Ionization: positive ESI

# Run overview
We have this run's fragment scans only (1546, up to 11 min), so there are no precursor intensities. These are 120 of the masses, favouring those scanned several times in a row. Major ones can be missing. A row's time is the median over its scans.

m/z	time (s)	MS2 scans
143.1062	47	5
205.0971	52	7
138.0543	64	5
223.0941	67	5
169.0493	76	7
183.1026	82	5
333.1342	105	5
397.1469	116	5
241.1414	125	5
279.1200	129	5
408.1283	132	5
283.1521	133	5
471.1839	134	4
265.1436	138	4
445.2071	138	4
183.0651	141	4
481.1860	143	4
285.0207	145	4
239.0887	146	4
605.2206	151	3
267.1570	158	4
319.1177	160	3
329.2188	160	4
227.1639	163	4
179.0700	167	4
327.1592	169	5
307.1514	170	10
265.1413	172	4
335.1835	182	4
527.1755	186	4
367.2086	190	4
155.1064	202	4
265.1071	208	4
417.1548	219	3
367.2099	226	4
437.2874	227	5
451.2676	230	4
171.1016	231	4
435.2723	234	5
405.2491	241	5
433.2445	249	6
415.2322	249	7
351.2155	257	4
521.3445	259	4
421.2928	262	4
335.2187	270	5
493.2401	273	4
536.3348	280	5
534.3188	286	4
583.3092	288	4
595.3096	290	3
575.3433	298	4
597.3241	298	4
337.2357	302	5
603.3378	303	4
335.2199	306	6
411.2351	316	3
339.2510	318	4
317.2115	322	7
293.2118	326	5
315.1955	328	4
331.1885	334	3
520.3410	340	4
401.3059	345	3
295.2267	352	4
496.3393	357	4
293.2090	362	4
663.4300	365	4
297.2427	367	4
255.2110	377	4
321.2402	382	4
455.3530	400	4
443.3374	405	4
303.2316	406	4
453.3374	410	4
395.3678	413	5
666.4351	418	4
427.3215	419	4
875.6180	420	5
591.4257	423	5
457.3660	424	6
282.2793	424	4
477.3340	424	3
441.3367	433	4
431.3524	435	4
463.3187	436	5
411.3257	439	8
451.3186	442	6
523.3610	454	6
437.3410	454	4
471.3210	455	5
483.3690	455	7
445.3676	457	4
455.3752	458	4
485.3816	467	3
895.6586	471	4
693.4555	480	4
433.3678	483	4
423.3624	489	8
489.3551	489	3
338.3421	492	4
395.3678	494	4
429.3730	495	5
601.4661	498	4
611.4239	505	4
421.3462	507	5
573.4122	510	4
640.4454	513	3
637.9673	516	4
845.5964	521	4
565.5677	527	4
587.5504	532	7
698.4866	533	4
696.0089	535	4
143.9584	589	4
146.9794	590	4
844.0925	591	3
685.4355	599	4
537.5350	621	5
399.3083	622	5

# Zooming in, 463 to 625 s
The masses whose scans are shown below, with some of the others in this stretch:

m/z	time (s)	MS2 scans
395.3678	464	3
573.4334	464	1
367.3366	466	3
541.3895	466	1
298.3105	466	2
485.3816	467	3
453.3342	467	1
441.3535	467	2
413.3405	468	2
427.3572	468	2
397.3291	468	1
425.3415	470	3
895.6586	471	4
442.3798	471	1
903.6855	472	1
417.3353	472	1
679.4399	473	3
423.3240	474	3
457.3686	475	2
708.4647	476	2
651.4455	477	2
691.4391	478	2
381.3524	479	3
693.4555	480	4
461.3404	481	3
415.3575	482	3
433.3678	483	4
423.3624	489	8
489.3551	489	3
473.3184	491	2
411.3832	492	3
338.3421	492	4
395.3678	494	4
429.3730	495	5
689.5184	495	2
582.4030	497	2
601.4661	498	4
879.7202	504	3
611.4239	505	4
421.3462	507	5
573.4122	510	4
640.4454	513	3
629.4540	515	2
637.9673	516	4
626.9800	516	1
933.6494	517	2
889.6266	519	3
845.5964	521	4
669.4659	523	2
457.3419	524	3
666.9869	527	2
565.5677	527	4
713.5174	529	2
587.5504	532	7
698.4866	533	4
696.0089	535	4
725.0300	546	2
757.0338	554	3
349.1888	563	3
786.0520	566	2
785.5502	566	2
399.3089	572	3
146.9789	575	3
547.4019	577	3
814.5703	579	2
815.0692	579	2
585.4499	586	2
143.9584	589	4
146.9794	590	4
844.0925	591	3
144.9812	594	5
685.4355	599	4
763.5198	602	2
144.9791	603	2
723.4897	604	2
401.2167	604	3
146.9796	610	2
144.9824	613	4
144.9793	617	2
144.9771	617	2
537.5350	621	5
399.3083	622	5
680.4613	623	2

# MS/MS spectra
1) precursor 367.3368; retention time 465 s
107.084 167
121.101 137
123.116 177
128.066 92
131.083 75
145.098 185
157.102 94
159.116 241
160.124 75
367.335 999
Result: Best ion formula, uncertain: C27H43+.

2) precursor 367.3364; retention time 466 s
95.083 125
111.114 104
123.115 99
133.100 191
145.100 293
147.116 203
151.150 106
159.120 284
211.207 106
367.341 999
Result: By mass alone: 145.100 C11H13+.

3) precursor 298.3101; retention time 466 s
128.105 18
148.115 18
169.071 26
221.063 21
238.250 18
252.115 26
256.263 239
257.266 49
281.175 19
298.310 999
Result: Composition C19H40NO+; not identified further. Estimated probability 0.96.
Peak assignments: 298.310 C19H40NO+ (precursor); 256.263 C16H34NO+ (loss of C3H6)
Structure candidates for C19H39NO [M+H]+, most likely first: Hexadecanoic acid propylamide, CCCCCCCCCCCCCCCC(=O)NCCC: 17%; Palmitoylisopropylamide, CCCCCCCCCCCCCCCC(=O)NC(C)C: 5%; none of these: 78%

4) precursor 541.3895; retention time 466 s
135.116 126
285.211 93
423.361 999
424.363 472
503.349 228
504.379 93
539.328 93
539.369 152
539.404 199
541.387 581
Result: Composition C34H53O5+; not identified further. Estimated probability 0.94. Likely class: Prenol lipids.
Peak assignments: 541.387 C34H53O5+ (precursor); 423.361 C30H47O+ (loss of C4H6O4); 135.116 C10H15+

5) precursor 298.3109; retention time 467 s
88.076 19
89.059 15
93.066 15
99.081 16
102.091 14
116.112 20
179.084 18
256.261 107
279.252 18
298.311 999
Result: Ion C19H40NO+, likely [M+H]+ of C19H39NO; structure open.

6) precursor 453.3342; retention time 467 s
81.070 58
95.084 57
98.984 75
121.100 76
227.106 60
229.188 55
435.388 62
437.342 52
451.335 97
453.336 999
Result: By mass alone: 81.070 C6H9+.

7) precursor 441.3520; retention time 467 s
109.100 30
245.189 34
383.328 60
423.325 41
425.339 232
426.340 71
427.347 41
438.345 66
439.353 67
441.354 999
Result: Unknown.

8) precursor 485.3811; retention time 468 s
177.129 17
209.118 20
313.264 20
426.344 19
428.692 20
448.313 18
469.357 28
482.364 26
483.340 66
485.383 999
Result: Best ion formula, uncertain: C26H54NaO6+. A better scan would help confirm this.

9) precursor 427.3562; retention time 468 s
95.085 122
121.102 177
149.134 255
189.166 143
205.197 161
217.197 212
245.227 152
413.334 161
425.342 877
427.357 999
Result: Composition C29H47O2+; not identified further.

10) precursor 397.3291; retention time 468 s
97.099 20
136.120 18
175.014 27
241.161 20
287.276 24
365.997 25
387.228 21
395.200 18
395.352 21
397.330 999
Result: Best ion formula, uncertain: C22H46NaO4+. Another ion of the same compound would help confirm this.

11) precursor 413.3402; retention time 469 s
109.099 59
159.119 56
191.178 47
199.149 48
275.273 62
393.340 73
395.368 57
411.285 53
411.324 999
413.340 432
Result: Composition C28H45O2+; not identified further. A better scan would help confirm this.

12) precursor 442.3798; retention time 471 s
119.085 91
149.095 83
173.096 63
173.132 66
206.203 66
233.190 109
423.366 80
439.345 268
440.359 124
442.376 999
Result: By mass alone: 173.132 C13H17+, 119.085 C9H11+.

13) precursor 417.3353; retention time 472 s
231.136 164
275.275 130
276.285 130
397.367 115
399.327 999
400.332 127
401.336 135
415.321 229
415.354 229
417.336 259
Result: Composition C27H45O3+; not identified further.

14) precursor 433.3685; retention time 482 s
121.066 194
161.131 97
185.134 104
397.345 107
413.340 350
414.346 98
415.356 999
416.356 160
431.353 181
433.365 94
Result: Composition C28H49O3+; not identified further. Estimated probability 0.98.
Peak assignments: 433.365 C28H49O3+ (precursor); 415.356 C28H47O2+ (loss of H2O); 397.345 C28H45O+ (loss of 2 H2O); 161.131 C12H17+

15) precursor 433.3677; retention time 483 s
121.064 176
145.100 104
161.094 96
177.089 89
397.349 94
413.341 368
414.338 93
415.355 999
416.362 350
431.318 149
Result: Composition C28H49O3+; not identified further. Estimated probability 0.98.
Peak assignments: 416.362 C28H48O2+•; 415.355 C28H47O2+ (loss of H2O); 145.100 C11H13+; 121.064 C8H9O+
Structure candidates for C28H48O3 [M+H]+, most likely first: CC(C)CCCC(C)C1CC(O)C2(CO)C3=CCC4CC(O)CCC4(C)C3CCC12C: 8%; ergosta-7-ene-3beta,5alpha,6beta-triol, CC(C)C(C)CCC(C)C1CCC2C3=CC(O)C4(O)CC(O)CCC4(C)C3CCC21C: 3%; none of these: 89%

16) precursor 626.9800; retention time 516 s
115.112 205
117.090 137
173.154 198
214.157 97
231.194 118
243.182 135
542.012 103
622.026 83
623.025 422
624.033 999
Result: By mass alone: 173.154 C10H21O2+, 115.112 C7H15O+.

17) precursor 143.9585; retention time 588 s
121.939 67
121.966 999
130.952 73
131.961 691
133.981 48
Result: Reads as inorganic or metal-containing ion. A better scan would help confirm this. Estimated probability 0.68.

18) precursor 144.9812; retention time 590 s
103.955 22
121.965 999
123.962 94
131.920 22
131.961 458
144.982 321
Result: Reads as inorganic or metal-containing ion. Estimated probability 0.80.

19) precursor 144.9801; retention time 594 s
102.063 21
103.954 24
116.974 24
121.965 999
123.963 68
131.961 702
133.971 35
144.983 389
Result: Reads as inorganic or metal-containing ion. Estimated probability 0.80.

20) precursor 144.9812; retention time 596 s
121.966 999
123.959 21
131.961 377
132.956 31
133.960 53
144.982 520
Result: Reads as inorganic or metal-containing ion. Estimated probability 0.80.

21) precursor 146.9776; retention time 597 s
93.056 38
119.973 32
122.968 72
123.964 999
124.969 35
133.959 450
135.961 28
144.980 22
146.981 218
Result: Reads as inorganic or metal-containing ion. Estimated probability 0.80.

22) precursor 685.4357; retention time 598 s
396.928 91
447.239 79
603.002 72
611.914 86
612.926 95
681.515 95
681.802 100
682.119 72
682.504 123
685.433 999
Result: Composition C42H63NaO4P+; not identified further. Another ion of the same compound would help confirm this.

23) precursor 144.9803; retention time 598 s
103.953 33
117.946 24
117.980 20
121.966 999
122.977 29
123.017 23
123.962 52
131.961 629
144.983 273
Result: Reads as inorganic or metal-containing ion. Estimated probability 0.80.

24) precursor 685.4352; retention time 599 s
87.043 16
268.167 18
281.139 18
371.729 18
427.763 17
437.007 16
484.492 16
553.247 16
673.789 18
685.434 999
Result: Composition C42H63NaO4P+; not identified further. Another ion of the same compound would help confirm this.

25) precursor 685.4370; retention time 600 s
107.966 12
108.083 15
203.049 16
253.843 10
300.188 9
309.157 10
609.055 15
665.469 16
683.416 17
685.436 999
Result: Composition C42H63NaO4P+; not identified further. Another ion of the same compound would help confirm this.

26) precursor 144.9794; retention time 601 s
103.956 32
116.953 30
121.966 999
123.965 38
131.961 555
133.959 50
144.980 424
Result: Reads as inorganic or metal-containing ion. Estimated probability 0.80.

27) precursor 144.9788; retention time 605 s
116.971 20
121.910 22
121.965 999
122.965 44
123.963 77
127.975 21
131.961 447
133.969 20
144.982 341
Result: Reads as inorganic or metal-containing ion. Estimated probability 0.80.

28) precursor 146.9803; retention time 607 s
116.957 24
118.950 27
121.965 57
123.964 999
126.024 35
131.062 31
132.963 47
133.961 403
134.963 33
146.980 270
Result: Reads as inorganic or metal-containing ion. Estimated probability 0.80.

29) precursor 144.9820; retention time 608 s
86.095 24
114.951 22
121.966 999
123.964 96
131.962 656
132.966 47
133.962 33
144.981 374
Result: Reads as inorganic or metal-containing ion. Estimated probability 0.80.

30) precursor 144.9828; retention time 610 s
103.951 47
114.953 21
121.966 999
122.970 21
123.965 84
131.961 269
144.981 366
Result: Reads as inorganic or metal-containing ion. Estimated probability 0.80.

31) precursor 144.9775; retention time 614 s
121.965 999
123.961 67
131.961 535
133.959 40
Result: Reads as inorganic or metal-containing ion. Estimated probability 0.80.

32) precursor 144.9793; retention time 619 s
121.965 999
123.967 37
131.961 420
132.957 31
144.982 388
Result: Reads as inorganic or metal-containing ion. Estimated probability 0.80.

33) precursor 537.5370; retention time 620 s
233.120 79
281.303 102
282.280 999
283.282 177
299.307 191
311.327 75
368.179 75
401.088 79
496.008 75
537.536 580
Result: Best ion formula, uncertain: C34H69N2O2+. A better scan would help confirm this.

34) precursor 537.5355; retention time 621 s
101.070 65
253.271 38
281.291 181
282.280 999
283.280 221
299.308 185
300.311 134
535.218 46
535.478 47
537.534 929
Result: Best ion formula, uncertain: C34H69N2O2+. A better scan would help confirm this. Estimated probability 0.87.
Peak assignments: 537.534 C34H69N2O2+ (precursor); 282.280 C18H36NO+; 101.070 C4H9N2O+
Structure candidates for C34H68N2O2 [M+H]+, most likely first: N-[2-(hexadecanoylamino)ethyl]hexadecanamide, CCCCCCCCCCCCCCCC(=O)NCCNC(=O)CCCCCCCCCCCCCCC: 22%; 2-hexyl-N-[2-(2-hexyldecanoylamino)ethyl]decanamide, CCCCCCCCC(CCCCCC)C(=O)NCCNC(=O)C(CCCCCC)CCCCCCCC: 5%; none of these: 73%

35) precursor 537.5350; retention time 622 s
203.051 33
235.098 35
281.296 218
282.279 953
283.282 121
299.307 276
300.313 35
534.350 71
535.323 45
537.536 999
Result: Best ion formula, uncertain: C34H69N2O2+. A better scan would help confirm this. Estimated probability 0.90.
Peak assignments: 537.536 C34H69N2O2+ (precursor); 282.279 C18H36NO+; 281.296 C18H37N2+
Structure candidates for C34H68N2O2 [M+H]+, most likely first: N-[2-(hexadecanoylamino)ethyl]hexadecanamide, CCCCCCCCCCCCCCCC(=O)NCCNC(=O)CCCCCCCCCCCCCCC: 33%; 2-hexyl-N-[2-(2-hexyldecanoylamino)ethyl]decanamide, CCCCCCCCC(CCCCCC)C(=O)NCCNC(=O)C(CCCCCC)CCCCCCCC: 5%; none of these: 62%

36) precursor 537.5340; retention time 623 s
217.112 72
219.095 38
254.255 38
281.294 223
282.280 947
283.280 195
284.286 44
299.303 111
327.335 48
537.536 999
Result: [M+H]+ of C34H68N2O2; a weak lead is N-[2-(hexadecanoylamino)ethyl]hexadecanamide, CCCCCCCCCCCCCCCC(=O)NCCNC(=O)CCCCCCCCCCCCCCC or something close to it. Estimated probability 0.68. Likely class: Fatty Acyls.
Peak assignments: 537.536 C34H69N2O2+ (precursor); 327.335 C20H43N2O+; 282.280 C18H36NO+; 281.294 C18H37N2+

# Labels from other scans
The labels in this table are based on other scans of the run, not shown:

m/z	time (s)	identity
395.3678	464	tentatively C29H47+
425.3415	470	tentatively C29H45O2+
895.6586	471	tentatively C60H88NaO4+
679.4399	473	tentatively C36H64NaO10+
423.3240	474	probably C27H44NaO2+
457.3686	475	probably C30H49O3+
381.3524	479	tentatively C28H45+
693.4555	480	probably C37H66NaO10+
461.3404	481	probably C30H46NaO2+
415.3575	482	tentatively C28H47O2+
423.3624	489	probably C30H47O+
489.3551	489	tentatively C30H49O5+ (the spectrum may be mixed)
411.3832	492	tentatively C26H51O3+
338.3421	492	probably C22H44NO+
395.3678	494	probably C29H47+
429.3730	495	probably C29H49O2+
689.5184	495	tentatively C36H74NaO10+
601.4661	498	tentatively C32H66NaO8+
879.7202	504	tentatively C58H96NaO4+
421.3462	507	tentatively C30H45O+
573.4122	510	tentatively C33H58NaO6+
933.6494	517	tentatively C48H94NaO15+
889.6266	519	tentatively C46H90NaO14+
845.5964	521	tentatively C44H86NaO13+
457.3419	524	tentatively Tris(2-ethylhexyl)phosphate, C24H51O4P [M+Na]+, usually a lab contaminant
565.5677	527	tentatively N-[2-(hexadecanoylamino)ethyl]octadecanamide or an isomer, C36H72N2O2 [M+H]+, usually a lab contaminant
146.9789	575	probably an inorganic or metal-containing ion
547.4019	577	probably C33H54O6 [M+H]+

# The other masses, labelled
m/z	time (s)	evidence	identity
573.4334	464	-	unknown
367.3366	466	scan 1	tentatively C27H43+
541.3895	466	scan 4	C34H53O5+
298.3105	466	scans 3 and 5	probably C19H39NO [M+H]+
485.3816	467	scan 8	tentatively C26H54NaO6+
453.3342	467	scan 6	unknown
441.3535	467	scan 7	unknown
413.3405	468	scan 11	probably C28H45O2+
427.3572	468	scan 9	probably C29H47O2+
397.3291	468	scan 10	tentatively C22H46NaO4+
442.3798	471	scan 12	unknown
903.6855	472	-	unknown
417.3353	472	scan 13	probably C27H45O3+
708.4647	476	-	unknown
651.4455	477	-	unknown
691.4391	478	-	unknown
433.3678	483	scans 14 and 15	C28H49O3+
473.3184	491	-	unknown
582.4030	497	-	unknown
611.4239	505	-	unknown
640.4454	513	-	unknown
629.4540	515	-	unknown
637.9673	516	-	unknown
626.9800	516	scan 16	unknown
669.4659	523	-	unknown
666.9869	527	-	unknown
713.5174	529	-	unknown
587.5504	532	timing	probably [M+Na]+ of the molecule that gives 565.5677 (tentatively N-[2-(hexadecanoylamino)ethyl]octadecanamide or an isomer), usually a lab contaminant
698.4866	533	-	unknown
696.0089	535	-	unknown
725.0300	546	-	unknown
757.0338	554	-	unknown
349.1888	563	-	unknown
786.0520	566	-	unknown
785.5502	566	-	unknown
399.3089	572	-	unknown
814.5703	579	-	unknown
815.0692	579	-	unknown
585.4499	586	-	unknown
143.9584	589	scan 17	probably an inorganic or metal-containing ion
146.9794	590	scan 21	probably an inorganic or metal-containing ion
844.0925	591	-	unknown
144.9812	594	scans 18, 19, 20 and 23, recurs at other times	probably an inorganic or metal-containing ion (perhaps background, or a peak's tail)
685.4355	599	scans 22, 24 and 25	probably C42H63NaO4P+
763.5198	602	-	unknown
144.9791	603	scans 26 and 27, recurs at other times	probably an inorganic or metal-containing ion (perhaps background, or a peak's tail)
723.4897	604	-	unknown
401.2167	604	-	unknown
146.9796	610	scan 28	probably an inorganic or metal-containing ion
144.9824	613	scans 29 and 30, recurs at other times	probably an inorganic or metal-containing ion (perhaps background, or a peak's tail)
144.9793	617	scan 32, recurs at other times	probably an inorganic or metal-containing ion (perhaps background, or a peak's tail)
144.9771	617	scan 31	probably an inorganic or metal-containing ion
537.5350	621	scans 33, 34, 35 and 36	tentatively N-[2-(hexadecanoylamino)ethyl]hexadecanamide or an isomer, C34H68N2O2 [M+H]+, usually a lab contaminant
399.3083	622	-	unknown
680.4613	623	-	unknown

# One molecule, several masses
- At 527 s, 2 masses probably come from one molecule, tentatively N-[2-(hexadecanoylamino)ethyl]octadecanamide or an isomer (C36H72N2O2), usually a lab contaminant: 565.5677 [M+H]+ and 587.5504 [M+Na]+.